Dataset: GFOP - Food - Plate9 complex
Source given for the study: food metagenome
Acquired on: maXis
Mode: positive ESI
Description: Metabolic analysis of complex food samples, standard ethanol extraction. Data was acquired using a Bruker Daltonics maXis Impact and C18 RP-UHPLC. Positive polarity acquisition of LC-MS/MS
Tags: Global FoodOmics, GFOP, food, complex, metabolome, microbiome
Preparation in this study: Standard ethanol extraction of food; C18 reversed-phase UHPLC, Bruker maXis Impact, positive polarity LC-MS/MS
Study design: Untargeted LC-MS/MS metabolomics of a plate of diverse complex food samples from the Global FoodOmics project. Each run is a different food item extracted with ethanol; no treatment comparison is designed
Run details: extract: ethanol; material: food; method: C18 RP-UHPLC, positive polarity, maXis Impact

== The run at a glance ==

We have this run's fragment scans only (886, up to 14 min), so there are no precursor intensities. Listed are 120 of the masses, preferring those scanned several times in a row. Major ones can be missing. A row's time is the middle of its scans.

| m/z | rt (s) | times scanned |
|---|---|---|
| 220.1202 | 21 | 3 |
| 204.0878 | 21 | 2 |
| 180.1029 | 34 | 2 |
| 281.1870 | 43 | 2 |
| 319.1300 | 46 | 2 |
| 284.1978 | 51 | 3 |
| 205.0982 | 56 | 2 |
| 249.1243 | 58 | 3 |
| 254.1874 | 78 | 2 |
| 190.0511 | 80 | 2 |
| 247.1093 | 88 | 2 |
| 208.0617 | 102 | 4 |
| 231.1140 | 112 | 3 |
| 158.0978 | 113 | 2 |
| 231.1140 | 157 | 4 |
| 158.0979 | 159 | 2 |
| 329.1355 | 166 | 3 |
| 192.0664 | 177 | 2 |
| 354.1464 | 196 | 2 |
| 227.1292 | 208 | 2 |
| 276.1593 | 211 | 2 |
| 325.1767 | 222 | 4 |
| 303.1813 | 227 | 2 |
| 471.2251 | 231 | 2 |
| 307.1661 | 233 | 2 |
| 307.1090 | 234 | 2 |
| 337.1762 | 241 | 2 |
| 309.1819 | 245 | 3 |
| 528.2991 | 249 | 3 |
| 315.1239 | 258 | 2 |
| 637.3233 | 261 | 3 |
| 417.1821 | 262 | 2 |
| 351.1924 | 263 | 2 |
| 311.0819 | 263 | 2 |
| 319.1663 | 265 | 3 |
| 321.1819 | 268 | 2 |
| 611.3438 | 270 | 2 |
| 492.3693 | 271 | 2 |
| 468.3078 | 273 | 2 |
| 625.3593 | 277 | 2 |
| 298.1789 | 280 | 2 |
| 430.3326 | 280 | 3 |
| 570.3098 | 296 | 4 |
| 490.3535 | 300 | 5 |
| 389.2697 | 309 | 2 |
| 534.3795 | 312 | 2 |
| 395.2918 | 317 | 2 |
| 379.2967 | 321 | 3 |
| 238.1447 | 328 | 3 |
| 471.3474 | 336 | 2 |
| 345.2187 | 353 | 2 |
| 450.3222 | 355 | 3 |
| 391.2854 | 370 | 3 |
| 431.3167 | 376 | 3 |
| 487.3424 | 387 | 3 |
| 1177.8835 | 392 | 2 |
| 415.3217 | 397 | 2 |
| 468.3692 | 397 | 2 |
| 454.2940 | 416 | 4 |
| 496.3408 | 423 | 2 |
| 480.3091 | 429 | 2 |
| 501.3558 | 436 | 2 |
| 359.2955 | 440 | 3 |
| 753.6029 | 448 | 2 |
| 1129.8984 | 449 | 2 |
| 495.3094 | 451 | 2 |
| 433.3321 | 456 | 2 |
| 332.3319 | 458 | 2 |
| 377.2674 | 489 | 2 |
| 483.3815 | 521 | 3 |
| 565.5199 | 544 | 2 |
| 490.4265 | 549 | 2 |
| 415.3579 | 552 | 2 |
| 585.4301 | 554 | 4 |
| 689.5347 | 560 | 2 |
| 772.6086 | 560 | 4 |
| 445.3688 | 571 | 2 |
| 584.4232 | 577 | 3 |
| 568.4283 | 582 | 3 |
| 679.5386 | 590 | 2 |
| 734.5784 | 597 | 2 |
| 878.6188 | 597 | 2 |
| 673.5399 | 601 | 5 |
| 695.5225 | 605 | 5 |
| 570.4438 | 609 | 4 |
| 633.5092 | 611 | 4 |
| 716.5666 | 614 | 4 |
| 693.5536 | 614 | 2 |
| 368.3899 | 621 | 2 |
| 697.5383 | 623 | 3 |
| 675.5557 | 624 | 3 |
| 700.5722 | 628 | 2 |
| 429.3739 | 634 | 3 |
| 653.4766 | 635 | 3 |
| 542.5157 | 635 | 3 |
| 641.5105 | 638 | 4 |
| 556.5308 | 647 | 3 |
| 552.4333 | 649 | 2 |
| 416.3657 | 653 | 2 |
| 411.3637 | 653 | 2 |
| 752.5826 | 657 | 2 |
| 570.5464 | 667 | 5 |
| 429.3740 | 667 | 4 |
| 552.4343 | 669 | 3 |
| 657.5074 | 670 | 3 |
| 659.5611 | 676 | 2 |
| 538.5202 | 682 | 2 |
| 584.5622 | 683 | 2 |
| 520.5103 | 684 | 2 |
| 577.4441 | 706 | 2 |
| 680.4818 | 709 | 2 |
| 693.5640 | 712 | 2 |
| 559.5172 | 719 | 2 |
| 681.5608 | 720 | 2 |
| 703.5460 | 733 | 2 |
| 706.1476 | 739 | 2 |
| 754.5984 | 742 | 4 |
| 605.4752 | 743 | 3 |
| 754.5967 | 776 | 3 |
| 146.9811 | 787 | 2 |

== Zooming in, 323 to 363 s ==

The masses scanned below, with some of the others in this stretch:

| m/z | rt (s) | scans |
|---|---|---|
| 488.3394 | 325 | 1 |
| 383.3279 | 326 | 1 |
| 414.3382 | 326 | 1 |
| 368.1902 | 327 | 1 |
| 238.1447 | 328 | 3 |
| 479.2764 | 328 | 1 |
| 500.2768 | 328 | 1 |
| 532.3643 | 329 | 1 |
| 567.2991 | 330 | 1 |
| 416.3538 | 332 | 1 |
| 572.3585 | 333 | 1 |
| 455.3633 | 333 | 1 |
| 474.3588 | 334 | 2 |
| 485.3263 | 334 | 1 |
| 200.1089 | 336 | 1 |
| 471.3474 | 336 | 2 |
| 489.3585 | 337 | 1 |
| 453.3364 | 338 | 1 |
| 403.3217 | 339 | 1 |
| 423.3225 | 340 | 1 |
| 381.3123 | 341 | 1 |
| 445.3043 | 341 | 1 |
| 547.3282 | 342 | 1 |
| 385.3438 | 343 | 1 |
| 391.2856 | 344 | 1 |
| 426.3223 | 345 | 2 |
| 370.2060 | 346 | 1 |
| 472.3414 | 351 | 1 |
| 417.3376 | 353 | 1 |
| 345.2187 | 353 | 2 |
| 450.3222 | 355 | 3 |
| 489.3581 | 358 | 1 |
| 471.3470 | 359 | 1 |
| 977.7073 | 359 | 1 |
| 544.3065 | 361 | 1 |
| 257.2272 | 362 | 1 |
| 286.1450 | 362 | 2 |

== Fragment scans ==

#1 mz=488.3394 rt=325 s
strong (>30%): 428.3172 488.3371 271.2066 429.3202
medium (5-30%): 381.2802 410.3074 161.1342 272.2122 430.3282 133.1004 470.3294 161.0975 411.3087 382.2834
Ion C29H46NO5+, likely [M+H]+ of C29H45NO5; structure open. Class: Steroids and steroid derivatives.
Peaks: 488.3371 = C29H46NO5+ precursor; 470.3294 = C29H44NO4+ (loss of H2O); 428.3172 = C27H42NO3+ (loss of C2H4O2); 410.3074 = C27H40NO2+ (loss of C2H6O3); 381.2802 = C26H37O2+ (loss of C3H9NO3); 271.2066 = C19H27O+; 161.1342 = C12H17+; 161.0975 = C11H13O+

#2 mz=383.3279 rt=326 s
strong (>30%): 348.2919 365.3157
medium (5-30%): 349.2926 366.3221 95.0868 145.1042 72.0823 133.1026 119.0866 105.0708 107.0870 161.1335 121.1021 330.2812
Ion C22H43N2O3+, likely [M+H]+ of C22H42N2O3; structure open.
Peaks: 348.2919 = C22H38NO2+ (loss of H2O + NH3); 330.2812 = C22H36NO+ (loss of 2 H2O + NH3); 161.1335 = C12H17+; 133.1026 = C10H13+; 121.1021 = C9H13+; 119.0866 = C9H11+; 107.0870 = C8H11+; 105.0708 = C8H9+; 95.0868 = C7H11+

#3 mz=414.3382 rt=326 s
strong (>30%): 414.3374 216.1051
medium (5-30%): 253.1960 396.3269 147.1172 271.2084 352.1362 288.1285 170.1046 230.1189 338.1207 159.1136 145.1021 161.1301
Composition C27H44NO2+; not identified further.

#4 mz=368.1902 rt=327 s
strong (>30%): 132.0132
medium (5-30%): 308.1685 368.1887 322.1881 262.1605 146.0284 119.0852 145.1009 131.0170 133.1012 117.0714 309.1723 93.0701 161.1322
Ion C19H30NO4S+, likely [M+H]+ of C19H29NO4S; structure open.
Peaks: 368.1887 = C19H30NO4S+ precursor; 308.1685 = C17H26NO2S+ (loss of C2H4O2); 262.1605 = C19H20N+; 146.0284 = C5H8NO2S+; 133.1012 = C10H13+; 132.0132 = C4H6NO2S+; 131.0170 = C5H7O2S+; 117.0714 = C9H9+; 93.0701 = C7H9+

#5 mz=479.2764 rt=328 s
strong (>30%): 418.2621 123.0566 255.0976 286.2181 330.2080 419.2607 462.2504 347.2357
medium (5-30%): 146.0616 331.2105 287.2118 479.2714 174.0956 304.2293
Composition C25H39N2O7+; not identified further.
Peaks: 462.2504 = C25H36NO7+ (loss of NH3); 418.2621 = C24H36NO5+ (loss of CH3NO2); 347.2357 = C20H31N2O3+ (loss of C5H8O4); 330.2080 = C20H28NO3+ (loss of C5H11NO4); 304.2293 = C19H30NO2+ (loss of C6H9NO5); 286.2181 = C19H28NO+ (loss of C6H11NO6); 146.0616 = C9H8NO+; 123.0566 = C6H7N2O+

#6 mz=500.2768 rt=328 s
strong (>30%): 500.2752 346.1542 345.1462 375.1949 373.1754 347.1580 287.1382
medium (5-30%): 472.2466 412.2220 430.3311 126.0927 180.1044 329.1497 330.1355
Precursor loses C2H4 to 472.2466. Fragments with one fitting formula: 126.0927 C7H12NO+. Formula: undetermined. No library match.

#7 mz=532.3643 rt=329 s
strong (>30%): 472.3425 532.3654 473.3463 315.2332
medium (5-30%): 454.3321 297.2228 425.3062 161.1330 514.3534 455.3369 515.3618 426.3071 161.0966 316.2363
Tentative composition C31H50NO6+.
Peaks: 532.3654 = C31H50NO6+ precursor; 515.3618 = C31H49NO5+•; 514.3534 = C31H48NO5+ (loss of H2O); 472.3425 = C29H46NO4+ (loss of C2H4O2); 425.3062 = C28H41O3+ (loss of C3H9NO3); 315.2332 = C21H31O2+; 297.2228 = C21H29O+; 161.1330 = C12H17+; 161.0966 = C11H13O+

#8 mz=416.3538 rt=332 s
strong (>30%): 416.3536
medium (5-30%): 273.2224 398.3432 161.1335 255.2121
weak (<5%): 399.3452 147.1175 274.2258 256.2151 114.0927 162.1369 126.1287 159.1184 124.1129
[M+H]+, C27H45NO2, CC1CCC2(NC1)OC1CC3C4CCC5CC(O)CCC5(C)C4CCC3(C)C1C2C, Tomatidine [level 2]. Compound class: Lipids and lipid-like molecules > Steroids and steroid derivatives.
Peaks: 416.3536 = C27H46NO2+ precursor; 398.3432 = C27H44NO+ (loss of H2O); 273.2224 = C19H29O+ (loss of C8H17NO); 255.2121 = C19H27+ (loss of C8H19NO2); 161.1335 = C12H17+; 159.1184 = C12H15+; 147.1175 = C11H15+; 126.1287 = C8H16N+; 124.1129 = C8H14N+; 114.0927 = C6H12NO+

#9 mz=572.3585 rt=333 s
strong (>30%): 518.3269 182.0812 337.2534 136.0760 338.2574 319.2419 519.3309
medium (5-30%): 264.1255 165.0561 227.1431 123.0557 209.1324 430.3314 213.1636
Tyr-CA, CC(CCC(=O)NC(Cc1ccc(O)cc1)C(=O)O)C1CCC2C3C(O)CC4CC(O)CCC4(C)C3CC(O)C12C or a close isomer (C33H49NO7, [M+H]+). Class: Steroids and steroid derivatives.
Peaks: 337.2534 = C24H33O+; 264.1255 = C14H18NO4+; 165.0561 = C9H9O3+; 136.0760 = C8H10NO+
Possible structures for C33H49NO7 [M+H]+ (probability): Tyr-CA, CC(CCC(=O)NC(Cc1ccc(O)cc1)C(=O)O)C1CCC2C3C(O)CC4CC(O)CCC4(C)C3CC(O)C12C, p=40%; CC(CCC(=O)NC(Cc1ccc(O)cc1)C(=O)O)C1C(O)CC2C3C(O)CC4CC(O)CCC4(C)C3CCC21C (in silico), p=3%; none of these, p=57%

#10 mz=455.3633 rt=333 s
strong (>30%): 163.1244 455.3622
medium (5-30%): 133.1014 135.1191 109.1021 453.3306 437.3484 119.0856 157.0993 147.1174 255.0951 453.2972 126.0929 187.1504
Fragments with one fitting formula: 163.1244 C10H15N2+, 147.1174 C11H15+, 133.1014 C10H13+, 126.0929 C7H12NO+, 119.0856 C9H11+, 109.1021 C8H13+. Formula: undetermined. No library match.

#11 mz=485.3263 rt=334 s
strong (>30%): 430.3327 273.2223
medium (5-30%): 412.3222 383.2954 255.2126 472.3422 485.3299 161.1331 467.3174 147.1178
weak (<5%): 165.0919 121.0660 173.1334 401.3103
Tentative composition C30H45O5+. Much of the strong signal is not assigned to this ion.

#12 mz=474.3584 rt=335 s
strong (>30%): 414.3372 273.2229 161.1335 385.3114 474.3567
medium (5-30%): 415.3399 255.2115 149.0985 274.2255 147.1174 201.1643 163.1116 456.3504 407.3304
Composition C29H48NO4+; not identified further. Class: Steroids and steroid derivatives.
Peaks: 474.3567 = C29H48NO4+ precursor; 456.3504 = C29H46NO3+ (loss of H2O); 414.3372 = C27H44NO2+ (loss of C2H4O2); 385.3114 = C26H41O2+ (loss of C3H7NO2); 273.2229 = C19H29O+; 255.2115 = C19H27+; 201.1643 = C15H21+; 161.1335 = C12H17+; 147.1174 = C11H15+

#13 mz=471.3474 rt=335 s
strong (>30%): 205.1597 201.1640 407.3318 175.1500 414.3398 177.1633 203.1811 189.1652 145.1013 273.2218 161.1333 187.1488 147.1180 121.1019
Ion C30H47O4+, likely [M+H]+ of C30H46O4; structure open. Class: Prenol lipids.
Peaks: 407.3318 = C29H43O+ (loss of CH2O2 + H2O); 273.2218 = C19H29O+ (loss of C11H18O3); 205.1597 = C14H21O+; 203.1811 = C15H23+; 201.1640 = C15H21+; 189.1652 = C14H21+; 187.1488 = C14H19+; 175.1500 = C13H19+; 161.1333 = C12H17+; 147.1180 = C11H15+; 145.1013 = C11H13+; 121.1019 = C9H13+

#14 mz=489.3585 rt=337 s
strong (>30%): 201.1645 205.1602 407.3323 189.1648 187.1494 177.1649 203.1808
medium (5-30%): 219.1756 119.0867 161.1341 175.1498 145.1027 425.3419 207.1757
[M+H]+ of C30H48O5. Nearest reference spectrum euscaphic acid, CC1CCC2(C(=O)O)CCC3(C)C(=CCC4C5(C)CC(O)C(O)C(C)(C)C5CCC43C)C2C1(C)O; the fit is partial, so an isomer is as likely. Could also be arjunic acid (CC1(C)CCC2(C(=O)O)CCC3(C)C(=CCC4C5(C)CC(O)C(O)C(C)(C)C5CCC43C)C2C1O). Compound class: Lipids and lipid-like molecules > Prenol lipids.
Peaks: 425.3419 = C29H45O2+ (loss of CH2O2 + H2O); 407.3323 = C29H43O+; 219.1756 = C15H23O+; 207.1757 = C14H23O+; 205.1602 = C14H21O+; 201.1645 = C15H21+; 189.1648 = C14H21+; 187.1494 = C14H19+; 177.1649 = C13H21+; 175.1498 = C13H19+; 161.1341 = C12H17+; 145.1027 = C11H13+; 119.0867 = C9H11+

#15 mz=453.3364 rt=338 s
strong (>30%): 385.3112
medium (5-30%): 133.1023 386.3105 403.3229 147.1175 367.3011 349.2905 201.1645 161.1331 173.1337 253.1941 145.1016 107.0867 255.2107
Composition C30H45O3+; not identified further.
Peaks: 403.3229 = C26H43O3+ (loss of C4H2); 385.3112 = C26H41O2+ (loss of C4H4O); 367.3011 = C26H39O+ (loss of C4H6O2); 349.2905 = C26H37+ (loss of C4H8O3); 201.1645 = C15H21+; 173.1337 = C13H17+; 161.1331 = C12H17+; 147.1175 = C11H15+; 145.1016 = C11H13+; 133.1023 = C10H13+; 107.0867 = C8H11+
Possible structures for C30H46O4 [M+H-H2O]+ (probability): Gypsogenin, CC1(C)CCC2(C(=O)O)CCC3(C)C(=CCC4C5(C)CCC(O)C(C)(C=O)C5CCC43C)C2C1, p=20%; C=C(C)C1CCC2(C(=O)O)CCC3(C)C(CCC4C5(C)CCC(=O)C(C)(C)C5C(O)CC43C)C12, p=10%; none of these, p=70%

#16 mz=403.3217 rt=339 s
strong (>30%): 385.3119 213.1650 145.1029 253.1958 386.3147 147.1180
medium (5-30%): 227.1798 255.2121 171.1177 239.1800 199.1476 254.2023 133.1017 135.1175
Composition C26H43O3+; not identified further. Class: Steroids and steroid derivatives.
Peaks: 385.3119 = C26H41O2+ (loss of H2O); 255.2121 = C19H27+ (loss of C7H16O3); 227.1798 = C17H23+ (loss of C9H20O3); 213.1650 = C16H21+ (loss of C10H22O3); 171.1177 = C13H15+; 147.1180 = C11H15+; 145.1029 = C11H13+; 135.1175 = C10H15+; 133.1017 = C10H13+

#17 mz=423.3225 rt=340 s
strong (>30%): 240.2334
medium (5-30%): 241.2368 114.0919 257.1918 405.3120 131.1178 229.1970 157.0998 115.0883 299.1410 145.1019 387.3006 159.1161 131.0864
Tentative composition C24H43N2O4+.
Peaks: 405.3120 = C24H41N2O3+ (loss of H2O); 240.2334 = C15H30NO+ (loss of C9H13NO3); 229.1970 = C17H25+ (loss of C7H18N2O4); 145.1019 = C11H13+; 131.1178 = C6H15N2O+; 131.0864 = C10H11+; 114.0919 = C6H12NO+

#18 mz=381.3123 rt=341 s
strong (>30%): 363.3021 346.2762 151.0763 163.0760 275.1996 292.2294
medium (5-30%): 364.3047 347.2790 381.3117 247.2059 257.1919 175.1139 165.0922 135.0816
Tentative composition C22H41N2O3+.
Peaks: 381.3117 = C22H41N2O3+ precursor; 363.3021 = C22H39N2O2+ (loss of H2O); 346.2762 = C22H36NO2+ (loss of H2O + NH3); 292.2294 = C18H30NO2+ (loss of C4H11NO); 247.2059 = C17H27O+ (loss of C5H14N2O2); 175.1139 = C12H15O+; 165.0922 = C10H13O2+; 163.0760 = C10H11O2+; 151.0763 = C9H11O2+; 135.0816 = C9H11O+

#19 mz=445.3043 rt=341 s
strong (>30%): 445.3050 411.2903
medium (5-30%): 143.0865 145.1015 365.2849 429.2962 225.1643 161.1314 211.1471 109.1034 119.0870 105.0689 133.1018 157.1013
Fragments with one fitting formula: 157.1013 C12H13+, 145.1015 C11H13+, 143.0865 C11H11+, 133.1018 C10H13+, 119.0870 C9H11+. Formula: undetermined. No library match.

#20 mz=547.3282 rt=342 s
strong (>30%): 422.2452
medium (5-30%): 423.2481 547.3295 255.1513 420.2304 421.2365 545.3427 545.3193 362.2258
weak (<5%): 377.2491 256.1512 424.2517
Tentative composition C32H43N4O4+. Class: Tetrapyrroles and derivatives.
Peaks: 547.3295 = C32H43N4O4+ precursor; 422.2452 = C25H32N3O3+ (loss of C7H11NO); 421.2365 = C25H31N3O3+•; 420.2304 = C25H30N3O3+ (loss of C7H13NO); 377.2491 = C26H33O2+ (loss of C6H10N4O2); 362.2258 = C23H28N3O+ (loss of C9H15NO3); 255.1513 = C16H19N2O+

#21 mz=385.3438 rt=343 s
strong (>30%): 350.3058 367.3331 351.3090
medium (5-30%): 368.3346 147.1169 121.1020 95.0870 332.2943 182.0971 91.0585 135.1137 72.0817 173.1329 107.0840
Ion C22H45N2O3+, likely [M+H]+ of C22H44N2O3; structure open.
Peaks: 367.3331 = C22H43N2O2+ (loss of H2O); 350.3058 = C22H40NO2+ (loss of H2O + NH3); 173.1329 = C13H17+; 147.1169 = C11H15+; 135.1137 = C5H15N2O2+; 121.1020 = C9H13+; 95.0870 = C7H11+; 72.0817 = C4H10N+

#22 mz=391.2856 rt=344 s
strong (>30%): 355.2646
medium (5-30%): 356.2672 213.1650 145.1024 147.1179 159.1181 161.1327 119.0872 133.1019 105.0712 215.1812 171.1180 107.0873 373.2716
[M+H-H2O]+, C24H40O5, CC(CCC(=O)O)C1CCC2C3C(O)CC4CC(O)CCC4(C)C3CC(O)C12C, cholic acid [level 2] Alternative with the same formula: CC(CCC(=O)O)C1CCC2(O)C3C(O)CC4CC(O)CCC4(C)C3CCC12C. Compound class: Lipids and lipid-like molecules > Steroids and steroid derivatives.
Peaks: 355.2646 = C24H35O2+ (loss of 2 H2O); 215.1812 = C16H23+ (loss of C8H16O4); 213.1650 = C16H21+ (loss of C8H18O4); 171.1180 = C13H15+; 161.1327 = C12H17+; 159.1181 = C12H15+; 147.1179 = C11H15+; 145.1024 = C11H13+; 133.1019 = C10H13+; 119.0872 = C9H11+; 105.0712 = C8H9+

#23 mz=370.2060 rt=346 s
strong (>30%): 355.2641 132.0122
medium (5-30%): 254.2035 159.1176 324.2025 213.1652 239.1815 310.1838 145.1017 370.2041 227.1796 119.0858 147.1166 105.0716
Tentative composition C19H32NO4S+.
Peaks: 370.2041 = C19H32NO4S+ precursor; 324.2025 = C18H30NO2S+ (loss of CH2O2); 310.1838 = C17H28NO2S+ (loss of C2H4O2); 239.1815 = C18H23+; 227.1796 = C17H23+; 213.1652 = C16H21+; 159.1176 = C12H15+; 145.1017 = C11H13+; 132.0122 = C4H6NO2S+; 119.0858 = C9H11+

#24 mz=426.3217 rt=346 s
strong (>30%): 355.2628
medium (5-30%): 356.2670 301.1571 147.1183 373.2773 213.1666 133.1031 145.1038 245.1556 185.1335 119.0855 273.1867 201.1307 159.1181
Comes out with scan 22, and the two masses fit one molecule, C24H40O5, as [M+H-H2O]+ there and [M+NH4]+ here. The ion is then C24H44NO5+.

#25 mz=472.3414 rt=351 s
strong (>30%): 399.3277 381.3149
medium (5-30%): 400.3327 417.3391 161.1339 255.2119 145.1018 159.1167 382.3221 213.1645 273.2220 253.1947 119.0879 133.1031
Fragments with one fitting formula: 161.1339 C12H17+, 145.1018 C11H13+. Formula: undetermined. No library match.

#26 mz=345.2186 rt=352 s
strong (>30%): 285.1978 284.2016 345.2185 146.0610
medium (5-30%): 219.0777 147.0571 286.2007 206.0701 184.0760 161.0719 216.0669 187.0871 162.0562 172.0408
Ion C20H29N2O3+, likely [M+H]+ of C20H28N2O3; structure open.
Peaks: 345.2185 = C20H29N2O3+ precursor; 285.1978 = C18H25N2O+ (loss of C2H4O2); 284.2016 = C19H26NO+ (loss of CH3NO2); 219.0777 = C11H11N2O3+ (loss of C9H18); 216.0669 = C12H10NO3+ (loss of C8H19N); 206.0701 = C10H10N2O3+•; 187.0871 = C11H11N2O+ (loss of C9H18O2); 184.0760 = C12H10NO+ (loss of C8H19NO2); 172.0408 = C10H6NO2+ (loss of C10H23NO); 162.0562 = C9H8NO2+ (loss of C11H21NO); 161.0719 = C9H9N2O+ (loss of C11H20O2); 147.0571 = C8H7N2O+ (loss of C12H22O2); 146.0610 = C9H8NO+ (loss of C11H21NO2)

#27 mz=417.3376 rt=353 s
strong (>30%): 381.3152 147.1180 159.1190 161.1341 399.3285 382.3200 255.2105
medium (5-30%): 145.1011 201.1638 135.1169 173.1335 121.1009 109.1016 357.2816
Composition C27H45O3+; not identified further. Class: Steroids and steroid derivatives.
Peaks: 399.3285 = C27H43O2+ (loss of H2O); 357.2816 = C24H37O2+ (loss of C3H8O); 201.1638 = C15H21+; 173.1335 = C13H17+; 161.1341 = C12H17+; 147.1180 = C11H15+; 145.1011 = C11H13+; 135.1169 = C10H15+; 121.1009 = C9H13+; 109.1016 = C8H13+

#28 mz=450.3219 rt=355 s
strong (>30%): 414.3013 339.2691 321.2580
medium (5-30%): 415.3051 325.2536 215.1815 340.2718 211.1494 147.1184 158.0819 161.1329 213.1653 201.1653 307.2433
[M+H]+, C26H43NO5, CC(CCC(=O)NCC(=O)O)C1CCC2C3CCC4CC(O)CCC4(C)C3CC(O)C12C, glycodeoxycholic acid [level 2]. Compound class: Lipids and lipid-like molecules > Steroids and steroid derivatives.
Peaks: 414.3013 = C26H40NO3+ (loss of 2 H2O); 339.2691 = C24H35O+; 321.2580 = C24H33+; 215.1815 = C16H23+; 213.1653 = C16H21+; 211.1494 = C16H19+; 201.1653 = C15H21+; 161.1329 = C12H17+; 158.0819 = C7H12NO3+; 147.1184 = C11H15+

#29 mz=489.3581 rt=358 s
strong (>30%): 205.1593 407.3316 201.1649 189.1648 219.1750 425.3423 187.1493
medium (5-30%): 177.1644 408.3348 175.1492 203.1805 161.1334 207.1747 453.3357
Level 3: C30H48O5 | [M+H]+ | euscaphic acid or isomer | CC1CCC2(C(=O)O)CCC3(C)C(=CCC4C5(C)CC(O)C(O)C(C)(C)C5CCC43C)C2C1(C)O The isomer arjunic acid (CC1(C)CCC2(C(=O)O)CCC3(C)C(=CCC4C5(C)CC(O)C(O)C(C)(C)C5CCC43C)C2C1O) fits about as well. Compound class: Lipids and lipid-like molecules / Prenol lipids.
Peaks: 425.3423 = C29H45O2+ (loss of CH2O2 + H2O); 407.3316 = C29H43O+; 219.1750 = C15H23O+; 207.1747 = C14H23O+; 205.1593 = C14H21O+; 201.1649 = C15H21+; 189.1648 = C14H21+; 187.1493 = C14H19+; 177.1644 = C13H21+; 175.1492 = C13H19+; 161.1334 = C12H17+

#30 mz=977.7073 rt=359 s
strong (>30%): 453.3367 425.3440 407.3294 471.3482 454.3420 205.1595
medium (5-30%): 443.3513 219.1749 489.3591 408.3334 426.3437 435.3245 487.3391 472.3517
Comes out with scan 29, and together they fit one molecule, C30H48O5, as [M+H]+ there and [2M+H]+ here. That would make the ion C60H97O10+.
Peaks: 489.3591 = C30H49O5+; 487.3391 = C37H43+; 471.3482 = C30H47O4+; 453.3367 = C30H45O3+; 425.3440 = C29H45O2+; 219.1749 = C15H23O+; 205.1595 = C14H21O+

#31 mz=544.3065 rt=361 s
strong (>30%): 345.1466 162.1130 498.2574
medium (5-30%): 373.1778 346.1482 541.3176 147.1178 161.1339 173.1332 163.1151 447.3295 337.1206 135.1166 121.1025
Fragments with one fitting formula: 173.1332 C13H17+, 161.1339 C12H17+, 147.1178 C11H15+, 121.1025 C9H13+. Formula: undetermined. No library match.

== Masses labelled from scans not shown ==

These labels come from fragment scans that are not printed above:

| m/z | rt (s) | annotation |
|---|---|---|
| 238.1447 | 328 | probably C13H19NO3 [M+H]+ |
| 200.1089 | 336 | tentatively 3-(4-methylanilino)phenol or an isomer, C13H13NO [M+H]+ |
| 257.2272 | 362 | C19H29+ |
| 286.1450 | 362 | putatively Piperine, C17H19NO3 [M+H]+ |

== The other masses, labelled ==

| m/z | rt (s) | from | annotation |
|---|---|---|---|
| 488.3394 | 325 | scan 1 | probably C29H45NO5 [M+H]+ |
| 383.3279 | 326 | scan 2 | probably C22H42N2O3 [M+H]+ |
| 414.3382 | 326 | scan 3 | probably C27H44NO2+ |
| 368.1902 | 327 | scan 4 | probably C19H29NO4S [M+H]+ |
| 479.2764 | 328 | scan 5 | C25H39N2O7+ |
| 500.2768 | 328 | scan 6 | unknown |
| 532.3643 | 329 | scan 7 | tentatively C31H50NO6+ |
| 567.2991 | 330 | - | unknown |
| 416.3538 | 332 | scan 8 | putatively Tomatidine, C27H45NO2 [M+H]+ |
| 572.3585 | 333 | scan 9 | Tyr-CA or an isomer, C33H49NO7 [M+H]+ |
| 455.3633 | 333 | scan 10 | unknown |
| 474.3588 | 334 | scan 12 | C29H48NO4+ |
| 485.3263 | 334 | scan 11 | tentatively C30H45O5+ (the spectrum may be mixed) |
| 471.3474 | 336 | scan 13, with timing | probably [M+H-H2O]+ of the molecule that gives 489.3585 (tentatively euscaphic acid or an isomer) |
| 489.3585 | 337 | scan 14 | tentatively euscaphic acid or an isomer, C30H48O5 [M+H]+ |
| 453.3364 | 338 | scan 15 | C30H45O3+ |
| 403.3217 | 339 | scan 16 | C26H43O3+ |
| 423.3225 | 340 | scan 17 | tentatively C24H43N2O4+ |
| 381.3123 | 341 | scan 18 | tentatively C22H41N2O3+ |
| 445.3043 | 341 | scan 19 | unknown |
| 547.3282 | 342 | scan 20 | tentatively C32H43N4O4+ |
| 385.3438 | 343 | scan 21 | probably C22H44N2O3 [M+H]+ |
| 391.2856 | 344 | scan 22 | putatively cholic acid or an isomer, C24H40O5 [M+H-H2O]+ |
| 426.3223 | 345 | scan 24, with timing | probably [M+NH4]+ of the molecule that gives 391.2856 (putatively cholic acid or an isomer) |
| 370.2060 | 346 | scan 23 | tentatively C19H32NO4S+ |
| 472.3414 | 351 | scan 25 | unknown |
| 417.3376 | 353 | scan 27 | C27H45O3+ |
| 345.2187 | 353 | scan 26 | probably C20H28N2O3 [M+H]+ |
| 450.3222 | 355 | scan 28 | putatively glycodeoxycholic acid, C26H43NO5 [M+H]+ |
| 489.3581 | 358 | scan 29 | tentatively euscaphic acid or an isomer, C30H48O5 [M+H]+ |
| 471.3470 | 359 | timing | probably [M+H-H2O]+ of the molecule that gives 489.3581 (tentatively euscaphic acid or an isomer) |
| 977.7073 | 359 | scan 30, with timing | probably [2M+H]+ of the molecule that gives 489.3581 (tentatively euscaphic acid or an isomer) |
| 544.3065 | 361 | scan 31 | unknown |

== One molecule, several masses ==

- At 337 s, 2 masses probably come from one molecule, tentatively euscaphic acid or an isomer (C30H48O5): 489.3585 [M+H]+ and 471.3474 [M+H-H2O]+.
- At 344 s, 2 masses probably come from one molecule, putatively cholic acid or an isomer (C24H40O5): 391.2856 [M+H-H2O]+ and 426.3223 [M+NH4]+.
- At 358 s, 3 masses probably come from one molecule, tentatively euscaphic acid or an isomer (C30H48O5): 489.3581 [M+H]+, 471.3470 [M+H-H2O]+ and 977.7073 [2M+H]+.